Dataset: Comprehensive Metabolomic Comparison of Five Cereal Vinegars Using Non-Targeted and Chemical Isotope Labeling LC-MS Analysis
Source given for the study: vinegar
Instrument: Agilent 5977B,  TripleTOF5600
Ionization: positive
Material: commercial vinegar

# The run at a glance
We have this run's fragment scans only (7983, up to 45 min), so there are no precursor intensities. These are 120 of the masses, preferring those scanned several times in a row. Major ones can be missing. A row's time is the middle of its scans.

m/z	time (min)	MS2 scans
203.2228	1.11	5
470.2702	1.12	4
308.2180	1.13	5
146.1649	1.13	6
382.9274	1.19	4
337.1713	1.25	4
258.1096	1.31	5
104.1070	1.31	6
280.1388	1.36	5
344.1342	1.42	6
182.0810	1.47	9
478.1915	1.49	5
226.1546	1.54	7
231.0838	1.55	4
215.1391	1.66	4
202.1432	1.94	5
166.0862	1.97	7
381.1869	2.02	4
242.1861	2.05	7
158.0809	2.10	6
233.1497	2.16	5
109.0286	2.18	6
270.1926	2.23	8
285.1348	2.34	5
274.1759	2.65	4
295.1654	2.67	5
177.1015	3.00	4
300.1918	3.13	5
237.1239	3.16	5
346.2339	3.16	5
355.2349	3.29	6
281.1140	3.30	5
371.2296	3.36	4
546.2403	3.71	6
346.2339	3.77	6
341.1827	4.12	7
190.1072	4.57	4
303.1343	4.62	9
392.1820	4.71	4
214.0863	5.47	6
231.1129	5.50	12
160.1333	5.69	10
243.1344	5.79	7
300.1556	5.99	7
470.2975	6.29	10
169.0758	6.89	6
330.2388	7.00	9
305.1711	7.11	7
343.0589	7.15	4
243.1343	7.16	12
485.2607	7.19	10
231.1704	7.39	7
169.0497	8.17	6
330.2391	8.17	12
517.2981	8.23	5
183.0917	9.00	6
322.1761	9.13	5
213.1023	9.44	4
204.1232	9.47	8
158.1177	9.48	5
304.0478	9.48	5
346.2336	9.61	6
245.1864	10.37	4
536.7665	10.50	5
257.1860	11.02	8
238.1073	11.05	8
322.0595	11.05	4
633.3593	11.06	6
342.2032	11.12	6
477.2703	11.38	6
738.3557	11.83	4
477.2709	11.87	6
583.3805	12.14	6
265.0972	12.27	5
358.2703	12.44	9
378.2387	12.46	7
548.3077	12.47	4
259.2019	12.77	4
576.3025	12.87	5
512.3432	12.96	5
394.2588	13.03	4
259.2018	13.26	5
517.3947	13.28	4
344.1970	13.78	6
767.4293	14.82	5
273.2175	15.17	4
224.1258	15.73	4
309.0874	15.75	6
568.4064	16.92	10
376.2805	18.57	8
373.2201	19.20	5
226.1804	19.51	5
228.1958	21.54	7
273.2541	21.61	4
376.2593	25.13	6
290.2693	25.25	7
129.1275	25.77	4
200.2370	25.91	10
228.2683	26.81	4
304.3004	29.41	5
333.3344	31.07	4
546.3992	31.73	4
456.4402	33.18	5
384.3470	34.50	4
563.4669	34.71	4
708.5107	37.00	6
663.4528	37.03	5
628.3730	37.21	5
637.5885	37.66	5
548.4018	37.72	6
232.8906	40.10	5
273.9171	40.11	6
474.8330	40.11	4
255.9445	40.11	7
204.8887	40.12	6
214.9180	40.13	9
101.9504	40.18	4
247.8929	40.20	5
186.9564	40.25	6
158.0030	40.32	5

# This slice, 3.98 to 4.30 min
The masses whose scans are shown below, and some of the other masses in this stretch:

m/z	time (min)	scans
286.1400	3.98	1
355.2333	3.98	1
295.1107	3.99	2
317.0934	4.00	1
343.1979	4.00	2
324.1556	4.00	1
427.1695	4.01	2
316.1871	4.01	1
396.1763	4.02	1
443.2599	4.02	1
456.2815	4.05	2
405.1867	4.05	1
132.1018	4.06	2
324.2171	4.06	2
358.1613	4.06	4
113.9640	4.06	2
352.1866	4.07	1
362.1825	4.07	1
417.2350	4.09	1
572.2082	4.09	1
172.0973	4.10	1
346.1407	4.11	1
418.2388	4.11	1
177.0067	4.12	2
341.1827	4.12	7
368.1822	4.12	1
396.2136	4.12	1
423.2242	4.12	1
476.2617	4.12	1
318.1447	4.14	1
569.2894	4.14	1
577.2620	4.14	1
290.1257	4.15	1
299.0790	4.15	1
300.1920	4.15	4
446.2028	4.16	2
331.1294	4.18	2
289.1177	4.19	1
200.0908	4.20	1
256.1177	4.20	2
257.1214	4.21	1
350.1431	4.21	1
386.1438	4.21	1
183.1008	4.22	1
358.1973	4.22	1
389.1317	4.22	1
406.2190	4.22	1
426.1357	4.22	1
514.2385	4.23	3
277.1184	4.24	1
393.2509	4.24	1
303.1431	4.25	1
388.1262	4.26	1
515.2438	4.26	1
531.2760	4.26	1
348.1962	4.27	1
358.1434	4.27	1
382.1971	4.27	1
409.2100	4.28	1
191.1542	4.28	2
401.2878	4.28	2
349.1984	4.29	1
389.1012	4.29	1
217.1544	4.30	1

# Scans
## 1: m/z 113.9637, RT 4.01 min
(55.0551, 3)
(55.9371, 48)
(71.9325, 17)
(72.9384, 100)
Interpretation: Reads as inorganic or metal-containing ion.

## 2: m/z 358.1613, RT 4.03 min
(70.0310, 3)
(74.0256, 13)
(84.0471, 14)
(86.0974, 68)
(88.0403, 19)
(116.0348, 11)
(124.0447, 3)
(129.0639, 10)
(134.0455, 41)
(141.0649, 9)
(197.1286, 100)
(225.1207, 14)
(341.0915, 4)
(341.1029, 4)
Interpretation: C15H24N3O7+; most likely C15H23N3O7 as [M+H]+. No structure assigned.
Fragment ions: 86.0974 = C5H12N+; 88.0403 = C3H6NO2+; 116.0348 = C4H6NO3+; 134.0455 = C4H8NO4+; 141.0649 = C6H9N2O2+; 197.1286 = C10H17N2O2+
Candidates, with the chance of each: CC(C)CC(NC(=O)C1CCC(=O)N1)C(=O)NC(CC(=O)O)C(=O)O as [M+H]+ (in silico): 0.16; Glu-Leu-Asp, CC(C)CC(NC(=O)C(N)CCC(=O)O)C(=O)NC(CC(=O)O)C(=O)O as [M+H-H2O]+: 0.04; none of these: 0.80

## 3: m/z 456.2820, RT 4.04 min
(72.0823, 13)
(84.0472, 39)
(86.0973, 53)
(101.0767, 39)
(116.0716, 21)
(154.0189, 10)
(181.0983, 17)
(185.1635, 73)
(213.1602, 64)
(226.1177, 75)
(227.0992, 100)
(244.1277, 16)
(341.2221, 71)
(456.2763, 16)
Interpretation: C21H38N5O6+; most likely C21H37N5O6 as [M+H]+. No structure assigned. Likely class: Carboxylic acids and derivatives.
Fragment ions: 86.0973 = C5H12N+; 116.0716 = C5H10NO2+; 181.0983 = C9H13N2O2+; 213.1602 = C11H21N2O2+; 226.1177 = C10H16N3O3+; 227.0992 = C5H15N4O6+

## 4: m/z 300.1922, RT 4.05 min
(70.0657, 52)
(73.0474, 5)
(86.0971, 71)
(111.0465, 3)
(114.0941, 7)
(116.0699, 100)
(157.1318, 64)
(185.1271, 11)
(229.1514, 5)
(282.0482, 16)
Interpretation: C14H26N3O4+; most likely C14H25N3O4 as [M+H]+. No structure assigned. This scan alone may not settle the call.
Fragment ions: 70.0657 = C4H8N+; 86.0971 = C5H12N+; 116.0699 = C5H10NO2+
Candidates for C14H25N3O4 [M+H]+, with the chance of each: Leu-Ala-Pro, CC(C)CC(N)C(=O)NC(C)C(=O)N1CCCC1C(=O)O: 0.09; Ile-Ala-Pro, CCC(C)C(N)C(=O)NC(C)C(=O)N1CCCC1C(=O)O: 0.09; Ala-Ile-Pro, CCC(C)C(NC(=O)C(C)N)C(=O)N1CCCC1C(=O)O: 0.08; Ala-Leu-Pro, CC(C)CC(NC(=O)C(C)N)C(=O)N1CCCC1C(=O)O: 0.04; none of these: 0.70

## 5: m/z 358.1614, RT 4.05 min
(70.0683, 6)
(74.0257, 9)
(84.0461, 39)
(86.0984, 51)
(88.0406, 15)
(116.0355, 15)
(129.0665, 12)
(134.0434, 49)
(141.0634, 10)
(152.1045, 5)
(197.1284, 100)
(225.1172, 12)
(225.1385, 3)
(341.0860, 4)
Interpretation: Best ion formula, uncertain: C15H24N3O7+. This scan alone may not settle the call.

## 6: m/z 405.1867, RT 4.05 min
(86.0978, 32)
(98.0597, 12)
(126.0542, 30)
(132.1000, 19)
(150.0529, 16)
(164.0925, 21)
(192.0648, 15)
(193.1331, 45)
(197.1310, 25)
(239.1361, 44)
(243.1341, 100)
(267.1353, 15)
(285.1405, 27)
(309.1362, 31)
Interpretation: Losses from the precursor: C6H10O5 to 243.1341. Low-mass fragments fit 86.0978 C5H12N+. Commonly read as 86.0978 (leucine or isoleucine immonium), though other structures fit.

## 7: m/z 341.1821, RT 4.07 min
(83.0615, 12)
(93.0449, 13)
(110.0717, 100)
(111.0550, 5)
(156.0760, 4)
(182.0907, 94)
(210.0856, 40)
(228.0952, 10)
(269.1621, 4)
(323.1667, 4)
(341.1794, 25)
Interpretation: C15H25N4O5+; most likely C15H24N4O5 as [M+H]+. No structure assigned.
Fragment ions: 83.0615 = C4H7N2+; 93.0449 = C5H5N2+; 110.0717 = C5H8N3+; 111.0550 = C5H7N2O+; 341.1794 = precursor
Candidates for C15H24N4O5 [M+H]+, with the chance of each: CC(C)CC(NC(=O)C(Cc1cnc[nH]1)NC(=O)C(C)O)C(=O)O (in silico): 0.09; CCC(C)C(NC(=O)C(Cc1cnc[nH]1)NC(=O)C(C)O)C(=O)O (in silico): 0.03; none of these: 0.88

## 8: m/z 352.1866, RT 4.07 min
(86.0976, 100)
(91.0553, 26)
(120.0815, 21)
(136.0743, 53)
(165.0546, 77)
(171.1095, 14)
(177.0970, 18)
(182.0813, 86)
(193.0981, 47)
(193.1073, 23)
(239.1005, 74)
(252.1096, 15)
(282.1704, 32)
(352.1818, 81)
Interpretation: Low-mass fragments fit 120.0815 C8H10N+, 91.0553 C7H7+, 86.0976 C5H12N+. Commonly read as 120.0815 (phenylalanine immonium), 91.0553 (benzyl or tropylium), 86.0976 (leucine or isoleucine immonium), though other structures fit. Tentative formulas, best first: C17H26N3O5+ 0.20.

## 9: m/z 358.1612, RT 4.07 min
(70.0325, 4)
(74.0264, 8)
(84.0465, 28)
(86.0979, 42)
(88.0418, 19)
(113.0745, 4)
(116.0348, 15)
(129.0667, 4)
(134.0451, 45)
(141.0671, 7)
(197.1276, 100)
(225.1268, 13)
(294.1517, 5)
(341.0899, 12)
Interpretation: C15H24N3O7+; most likely C15H23N3O7 as [M+H]+. No structure assigned. This scan alone may not settle the call.
Fragment ions: 116.0348 = C4H6NO3+; 134.0451 = C4H8NO4+; 141.0671 = C6H9N2O2+; 197.1276 = C10H17N2O2+; 225.1268 = C14H15N3+•

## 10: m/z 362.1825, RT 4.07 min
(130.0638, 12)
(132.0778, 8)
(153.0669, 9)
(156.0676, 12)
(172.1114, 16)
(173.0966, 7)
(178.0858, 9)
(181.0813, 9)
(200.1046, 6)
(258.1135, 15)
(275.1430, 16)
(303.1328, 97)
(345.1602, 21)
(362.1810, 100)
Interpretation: Best ion formula, uncertain: C17H24N5O4+. This scan alone may not settle the call.
Fragment ions: 132.0778 = C4H10N3O2+; 153.0669 = C7H9N2O2+; 156.0676 = C10H8N2+•; 172.1114 = C12H14N+; 173.0966 = C12H13O+; 178.0858 = C10H12NO2+; 258.1135 = C15H16NO3+; 362.1810 = precursor

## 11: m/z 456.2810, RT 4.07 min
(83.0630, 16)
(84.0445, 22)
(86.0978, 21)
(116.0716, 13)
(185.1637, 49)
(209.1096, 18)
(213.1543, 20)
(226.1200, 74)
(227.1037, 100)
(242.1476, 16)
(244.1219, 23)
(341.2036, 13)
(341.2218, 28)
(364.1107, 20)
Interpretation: C21H38N5O6+; most likely C21H37N5O6 as [M+H]+. No structure assigned. Likely class: Carboxylic acids and derivatives.
Fragment ions: 84.0445 = C4H6NO+; 116.0716 = C5H10NO2+; 226.1200 = C10H16N3O3+; 227.1037 = C10H15N2O4+; 242.1476 = C6H20N5O5+; 244.1219 = C14H16N2O2+•

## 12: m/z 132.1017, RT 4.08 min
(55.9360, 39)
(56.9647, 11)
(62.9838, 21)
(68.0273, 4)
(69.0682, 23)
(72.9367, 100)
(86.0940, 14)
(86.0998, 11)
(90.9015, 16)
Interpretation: Composition C6H14NO2+; not identified further. Possibly formed in the source. Some main peaks are unassigned, so the spectrum may be mixed.

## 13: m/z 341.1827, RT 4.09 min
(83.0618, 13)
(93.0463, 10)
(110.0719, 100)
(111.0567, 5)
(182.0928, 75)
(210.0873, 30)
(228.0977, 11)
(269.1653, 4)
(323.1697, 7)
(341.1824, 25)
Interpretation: C15H25N4O5+; most likely C15H24N4O5 as [M+H]+. No structure assigned.
Fragment ions: 110.0719 = C5H8N3+; 182.0928 = C8H12N3O2+; 210.0873 = C9H12N3O3+; 228.0977 = C9H14N3O4+; 323.1697 = C15H23N4O4+ loss of H2O; 341.1824 = precursor
Candidates for C15H24N4O5 [M+H]+, with the chance of each: CC(C)CC(NC(=O)C(Cc1cnc[nH]1)NC(=O)C(C)O)C(=O)O (in silico): 0.09; CCC(C)C(NC(=O)C(Cc1cnc[nH]1)NC(=O)C(C)O)C(=O)O (in silico): 0.03; none of these: 0.88

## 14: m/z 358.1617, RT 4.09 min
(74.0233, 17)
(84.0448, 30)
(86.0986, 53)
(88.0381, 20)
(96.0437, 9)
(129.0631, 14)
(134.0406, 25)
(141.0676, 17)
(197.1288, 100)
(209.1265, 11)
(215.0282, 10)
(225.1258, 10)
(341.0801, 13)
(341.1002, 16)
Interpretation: C15H24N3O7+; most likely C15H23N3O7 as [M+H]+. No structure assigned. This scan alone may not settle the call.
Fragment ions: 74.0233 = C2H4NO2+; 84.0448 = C4H6NO+; 96.0437 = C5H6NO+; 197.1288 = C10H17N2O2+; 225.1258 = C14H15N3+•

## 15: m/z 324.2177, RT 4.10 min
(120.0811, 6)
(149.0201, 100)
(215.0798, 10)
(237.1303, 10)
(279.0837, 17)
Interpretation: Best ion formula, uncertain: C18H30NO4+. Some main peaks are unassigned, so the spectrum may be mixed.

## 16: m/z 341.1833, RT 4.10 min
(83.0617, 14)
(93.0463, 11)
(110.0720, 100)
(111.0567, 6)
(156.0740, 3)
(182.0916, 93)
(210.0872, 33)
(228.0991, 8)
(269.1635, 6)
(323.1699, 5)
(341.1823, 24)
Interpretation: C15H25N4O5+; most likely C15H24N4O5 as [M+H]+. No structure assigned.
Fragment ions: 83.0617 = C4H7N2+; 110.0720 = C5H8N3+; 111.0567 = C5H7N2O+; 182.0916 = C8H12N3O2+; 210.0872 = C9H12N3O3+; 228.0991 = C9H14N3O4+; 323.1699 = C15H23N4O4+ loss of H2O; 341.1823 = precursor
Candidates for C15H24N4O5 [M+H]+, with the chance of each: CC(C)CC(NC(=O)C(Cc1cnc[nH]1)NC(=O)C(C)O)C(=O)O (in silico): 0.09; CCC(C)C(NC(=O)C(Cc1cnc[nH]1)NC(=O)C(C)O)C(=O)O (in silico): 0.03; none of these: 0.88

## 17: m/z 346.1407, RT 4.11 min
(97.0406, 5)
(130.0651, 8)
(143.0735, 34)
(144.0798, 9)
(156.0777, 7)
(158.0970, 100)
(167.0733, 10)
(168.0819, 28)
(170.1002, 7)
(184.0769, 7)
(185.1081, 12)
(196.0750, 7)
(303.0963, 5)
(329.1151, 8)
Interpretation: C17H20N3O5+; most likely C17H19N3O5 as [M+H]+. No structure assigned.
Fragment ions: 97.0406 = C4H5N2O+; 130.0651 = C9H8N+; 143.0735 = C10H9N+•; 156.0777 = C6H10N3O2+; 158.0970 = C11H12N+; 167.0733 = C12H9N+•; 168.0819 = C12H10N+; 184.0769 = C12H10NO+; 185.1081 = C12H13N2+; 196.0750 = C13H10NO+; 303.0963 = C15H15N2O5+ loss of C2H5N; 329.1151 = C17H17N2O5+ loss of NH3
Candidates for C17H19N3O5 [M+H]+, with the chance of each: CC1NC(C(=O)NC(CC(=O)O)C(=O)O)Cc2c1[nH]c1ccccc21 (in silico): 0.14; none of these: 0.86

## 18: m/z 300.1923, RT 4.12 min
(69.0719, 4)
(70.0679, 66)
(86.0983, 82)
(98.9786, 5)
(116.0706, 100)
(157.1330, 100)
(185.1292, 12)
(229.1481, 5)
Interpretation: C14H26N3O4+; most likely C14H25N3O4 as [M+H]+. No structure assigned. This scan alone may not settle the call.
Fragment ions: 116.0706 = C5H10NO2+; 157.1330 = C8H17N2O+; 185.1292 = C9H17N2O2+
Candidates for C14H25N3O4 [M+H]+, with the chance of each: Leu-Ala-Pro, CC(C)CC(N)C(=O)NC(C)C(=O)N1CCCC1C(=O)O: 0.09; Ile-Ala-Pro, CCC(C)C(N)C(=O)NC(C)C(=O)N1CCCC1C(=O)O: 0.09; Ala-Ile-Pro, CCC(C)C(NC(=O)C(C)N)C(=O)N1CCCC1C(=O)O: 0.08; Ala-Leu-Pro, CC(C)CC(NC(=O)C(C)N)C(=O)N1CCCC1C(=O)O: 0.04; none of these: 0.70

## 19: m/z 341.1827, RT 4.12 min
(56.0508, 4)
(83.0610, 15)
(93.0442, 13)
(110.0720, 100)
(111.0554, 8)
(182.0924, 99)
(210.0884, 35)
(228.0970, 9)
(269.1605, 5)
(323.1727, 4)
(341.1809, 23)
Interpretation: C15H25N4O5+; most likely C15H24N4O5 as [M+H]+. No structure assigned.
Fragment ions: 83.0610 = C4H7N2+; 93.0442 = C5H5N2+; 110.0720 = C5H8N3+; 111.0554 = C5H7N2O+; 182.0924 = C8H12N3O2+; 210.0884 = C9H12N3O3+; 228.0970 = C9H14N3O4+; 269.1605 = C12H21N4O3+ loss of C3H4O2; 341.1809 = precursor
Candidates for C15H24N4O5 [M+H]+, with the chance of each: CC(C)CC(NC(=O)C(Cc1cnc[nH]1)NC(=O)C(C)O)C(=O)O (in silico): 0.09; CCC(C)C(NC(=O)C(Cc1cnc[nH]1)NC(=O)C(C)O)C(=O)O (in silico): 0.03; none of these: 0.88

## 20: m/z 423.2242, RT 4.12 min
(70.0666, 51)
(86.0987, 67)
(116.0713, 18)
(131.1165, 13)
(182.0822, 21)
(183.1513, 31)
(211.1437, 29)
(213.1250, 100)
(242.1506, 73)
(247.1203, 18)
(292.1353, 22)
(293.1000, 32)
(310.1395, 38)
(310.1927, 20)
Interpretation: Best ion formula, uncertain: C20H31N4O6+.
Fragment ions: 116.0713 = C5H10NO2+; 182.0822 = C9H12NO3+; 211.1437 = C11H19N2O2+; 213.1250 = C10H17N2O3+; 242.1506 = C11H20N3O3+; 247.1203 = C12H15N4O2+; 292.1353 = C19H18NO2+; 293.1000 = C13H15N3O5+•; 310.1395 = C14H20N3O5+; 310.1927 = C19H24N3O+
Candidates for C20H30N4O6 [M+H]+, with the chance of each: Ile-Gln-Tyr, CCC(C)C(N)C(=O)NC(CCC(N)=O)C(=O)NC(Cc1ccc(O)cc1)C(=O)O: 0.35; Leu-Gln-Tyr, CC(C)CC(N)C(=O)NC(CCC(N)=O)C(=O)NC(Cc1ccc(O)cc1)C(=O)O: 0.05; none of these: 0.60

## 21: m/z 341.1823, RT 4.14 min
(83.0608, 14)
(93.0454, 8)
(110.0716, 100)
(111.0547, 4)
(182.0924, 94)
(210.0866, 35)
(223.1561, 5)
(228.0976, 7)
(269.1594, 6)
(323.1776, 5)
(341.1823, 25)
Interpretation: C15H25N4O5+; most likely C15H24N4O5 as [M+H]+. No structure assigned.
Fragment ions: 83.0608 = C4H7N2+; 93.0454 = C5H5N2+; 110.0716 = C5H8N3+; 111.0547 = C5H7N2O+; 182.0924 = C8H12N3O2+; 210.0866 = C9H12N3O3+; 228.0976 = C9H14N3O4+; 269.1594 = C12H21N4O3+ loss of C3H4O2; 341.1823 = precursor
Candidates for C15H24N4O5 [M+H]+, with the chance of each: CC(C)CC(NC(=O)C(Cc1cnc[nH]1)NC(=O)C(C)O)C(=O)O (in silico): 0.09; CCC(C)C(NC(=O)C(Cc1cnc[nH]1)NC(=O)C(C)O)C(=O)O (in silico): 0.03; none of these: 0.88

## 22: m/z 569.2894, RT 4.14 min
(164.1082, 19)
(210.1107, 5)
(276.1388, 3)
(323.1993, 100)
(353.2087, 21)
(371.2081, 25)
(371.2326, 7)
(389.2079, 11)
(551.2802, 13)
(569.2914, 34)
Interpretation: Losses from the precursor: H2O to 551.2802. Low-mass fragments fit 164.1082 C10H14NO+. Tentative formulas, best first: C28H45N2O8S+ 0.17.

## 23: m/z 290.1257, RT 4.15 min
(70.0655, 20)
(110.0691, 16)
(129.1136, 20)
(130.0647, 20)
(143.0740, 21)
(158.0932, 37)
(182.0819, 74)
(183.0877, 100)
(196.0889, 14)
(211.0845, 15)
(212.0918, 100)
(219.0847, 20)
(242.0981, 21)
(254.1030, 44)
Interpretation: Low-mass fragments fit 70.0655 C4H8N+. Commonly read as 70.0655 (proline immonium), though other structures fit.

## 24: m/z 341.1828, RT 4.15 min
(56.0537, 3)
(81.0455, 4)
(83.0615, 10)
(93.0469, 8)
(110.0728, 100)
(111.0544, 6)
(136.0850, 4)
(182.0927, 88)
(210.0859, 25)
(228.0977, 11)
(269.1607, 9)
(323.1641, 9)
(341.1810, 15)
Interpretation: C15H25N4O5+; most likely C15H24N4O5 as [M+H]+. No structure assigned.
Fragment ions: 83.0615 = C4H7N2+; 111.0544 = C5H7N2O+; 182.0927 = C8H12N3O2+; 228.0977 = C9H14N3O4+; 269.1607 = C12H21N4O3+ loss of C3H4O2; 341.1810 = precursor
Candidates for C15H24N4O5 [M+H]+, with the chance of each: CC(C)CC(NC(=O)C(Cc1cnc[nH]1)NC(=O)C(C)O)C(=O)O (in silico): 0.09; CCC(C)C(NC(=O)C(Cc1cnc[nH]1)NC(=O)C(C)O)C(=O)O (in silico): 0.03; none of these: 0.88

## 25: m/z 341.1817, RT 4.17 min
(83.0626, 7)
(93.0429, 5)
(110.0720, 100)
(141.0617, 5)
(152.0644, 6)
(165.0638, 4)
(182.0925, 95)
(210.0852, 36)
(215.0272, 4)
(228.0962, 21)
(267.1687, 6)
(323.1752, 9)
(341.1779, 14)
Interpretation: C15H25N4O5+; most likely C15H24N4O5 as [M+H]+. No structure assigned.
Fragment ions: 110.0720 = C5H8N3+; 182.0925 = C8H12N3O2+
Candidates for C15H24N4O5 [M+H]+, with the chance of each: CC(C)CC(NC(=O)C(Cc1cnc[nH]1)NC(=O)C(C)O)C(=O)O (in silico): 0.09; CCC(C)C(NC(=O)C(Cc1cnc[nH]1)NC(=O)C(C)O)C(=O)O (in silico): 0.03; none of these: 0.88

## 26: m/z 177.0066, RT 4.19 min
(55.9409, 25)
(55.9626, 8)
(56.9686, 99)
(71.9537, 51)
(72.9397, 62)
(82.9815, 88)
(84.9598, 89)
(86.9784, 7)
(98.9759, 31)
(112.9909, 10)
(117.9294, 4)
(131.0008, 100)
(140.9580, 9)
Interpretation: Reads as inorganic or metal-containing ion.

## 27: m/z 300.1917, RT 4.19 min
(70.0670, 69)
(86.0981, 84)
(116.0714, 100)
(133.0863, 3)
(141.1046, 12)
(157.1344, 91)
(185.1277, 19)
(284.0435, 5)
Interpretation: C14H26N3O4+; most likely C14H25N3O4 as [M+H]+. No structure assigned.
Fragment ions: 116.0714 = C5H10NO2+; 157.1344 = C8H17N2O+; 185.1277 = C9H17N2O2+
Candidates for C14H25N3O4 [M+H]+, with the chance of each: Ala-Ile-Pro, CCC(C)C(NC(=O)C(C)N)C(=O)N1CCCC1C(=O)O: 0.11; Ala-Leu-Pro, CC(C)CC(NC(=O)C(C)N)C(=O)N1CCCC1C(=O)O: 0.09; none of these: 0.80

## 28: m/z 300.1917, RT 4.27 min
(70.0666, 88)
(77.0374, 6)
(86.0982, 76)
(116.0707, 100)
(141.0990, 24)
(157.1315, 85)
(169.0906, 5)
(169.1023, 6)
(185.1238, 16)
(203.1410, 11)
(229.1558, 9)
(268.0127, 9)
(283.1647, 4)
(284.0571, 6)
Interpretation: Composition C14H26N3O4+; not identified further. This scan alone may not settle the call. Some main peaks are unassigned, so the spectrum may be mixed.

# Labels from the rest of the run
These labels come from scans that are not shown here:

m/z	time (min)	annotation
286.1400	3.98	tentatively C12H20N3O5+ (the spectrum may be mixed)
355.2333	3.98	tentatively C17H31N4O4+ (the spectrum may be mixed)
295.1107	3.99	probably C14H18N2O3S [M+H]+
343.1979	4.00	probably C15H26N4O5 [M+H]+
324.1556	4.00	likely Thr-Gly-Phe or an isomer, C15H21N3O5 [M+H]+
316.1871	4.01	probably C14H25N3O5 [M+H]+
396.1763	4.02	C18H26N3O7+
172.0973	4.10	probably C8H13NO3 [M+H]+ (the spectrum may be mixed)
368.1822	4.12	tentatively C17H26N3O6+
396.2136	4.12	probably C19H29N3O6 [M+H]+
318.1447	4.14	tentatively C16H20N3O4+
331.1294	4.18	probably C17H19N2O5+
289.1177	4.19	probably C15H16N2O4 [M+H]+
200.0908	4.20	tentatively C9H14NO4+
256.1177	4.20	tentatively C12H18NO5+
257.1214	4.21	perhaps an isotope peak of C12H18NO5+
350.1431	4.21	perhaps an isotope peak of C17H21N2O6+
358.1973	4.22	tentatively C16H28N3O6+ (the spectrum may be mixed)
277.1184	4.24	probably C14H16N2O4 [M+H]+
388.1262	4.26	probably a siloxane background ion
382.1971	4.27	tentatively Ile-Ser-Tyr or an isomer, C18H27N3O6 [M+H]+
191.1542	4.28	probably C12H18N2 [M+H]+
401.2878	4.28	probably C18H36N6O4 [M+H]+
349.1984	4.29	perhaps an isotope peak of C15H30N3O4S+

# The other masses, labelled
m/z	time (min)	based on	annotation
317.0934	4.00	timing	probably [M+Na]+ of the molecule that gives 295.1107 (C14H18N2O3S)
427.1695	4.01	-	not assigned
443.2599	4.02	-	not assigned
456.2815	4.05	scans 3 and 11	probably C21H37N5O6 [M+H]+
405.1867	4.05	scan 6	not assigned
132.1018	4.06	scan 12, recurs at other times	probably C6H14NO2+ (the spectrum may be mixed) (perhaps background, or a peak's tail)
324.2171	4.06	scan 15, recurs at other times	tentatively C18H30NO4+ (the spectrum may be mixed) (perhaps background, or a peak's tail)
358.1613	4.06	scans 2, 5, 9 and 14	probably C15H23N3O7 [M+H]+
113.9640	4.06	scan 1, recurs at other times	probably an inorganic or metal-containing ion (perhaps background, or a peak's tail)
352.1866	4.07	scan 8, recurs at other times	not assigned (perhaps background, or a peak's tail)
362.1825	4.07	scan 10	tentatively C17H24N5O4+
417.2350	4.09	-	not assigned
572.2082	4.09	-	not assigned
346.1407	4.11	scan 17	probably C17H19N3O5 [M+H]+
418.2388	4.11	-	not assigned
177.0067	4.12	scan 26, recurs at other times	probably an inorganic or metal-containing ion (perhaps background, or a peak's tail)
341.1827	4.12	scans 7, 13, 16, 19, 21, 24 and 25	probably C15H24N4O5 [M+H]+
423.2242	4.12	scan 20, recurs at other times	tentatively C20H31N4O6+ (perhaps background, or a peak's tail)
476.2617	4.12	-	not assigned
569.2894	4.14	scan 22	not assigned
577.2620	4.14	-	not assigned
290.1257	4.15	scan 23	not assigned
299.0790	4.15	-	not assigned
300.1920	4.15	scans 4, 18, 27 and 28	probably C14H25N3O4 [M+H]+
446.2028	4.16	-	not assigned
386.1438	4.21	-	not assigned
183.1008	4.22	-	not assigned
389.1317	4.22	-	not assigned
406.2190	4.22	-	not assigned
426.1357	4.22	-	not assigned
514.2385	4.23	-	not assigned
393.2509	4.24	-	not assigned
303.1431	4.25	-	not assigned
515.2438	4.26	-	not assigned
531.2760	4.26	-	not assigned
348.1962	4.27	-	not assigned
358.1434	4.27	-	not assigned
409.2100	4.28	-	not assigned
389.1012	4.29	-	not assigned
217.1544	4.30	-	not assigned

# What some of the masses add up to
- At 3.99 min, 2 masses probably come from one molecule, C14H18N2O3S: 295.1107 [M+H]+ and 317.0934 [M+Na]+.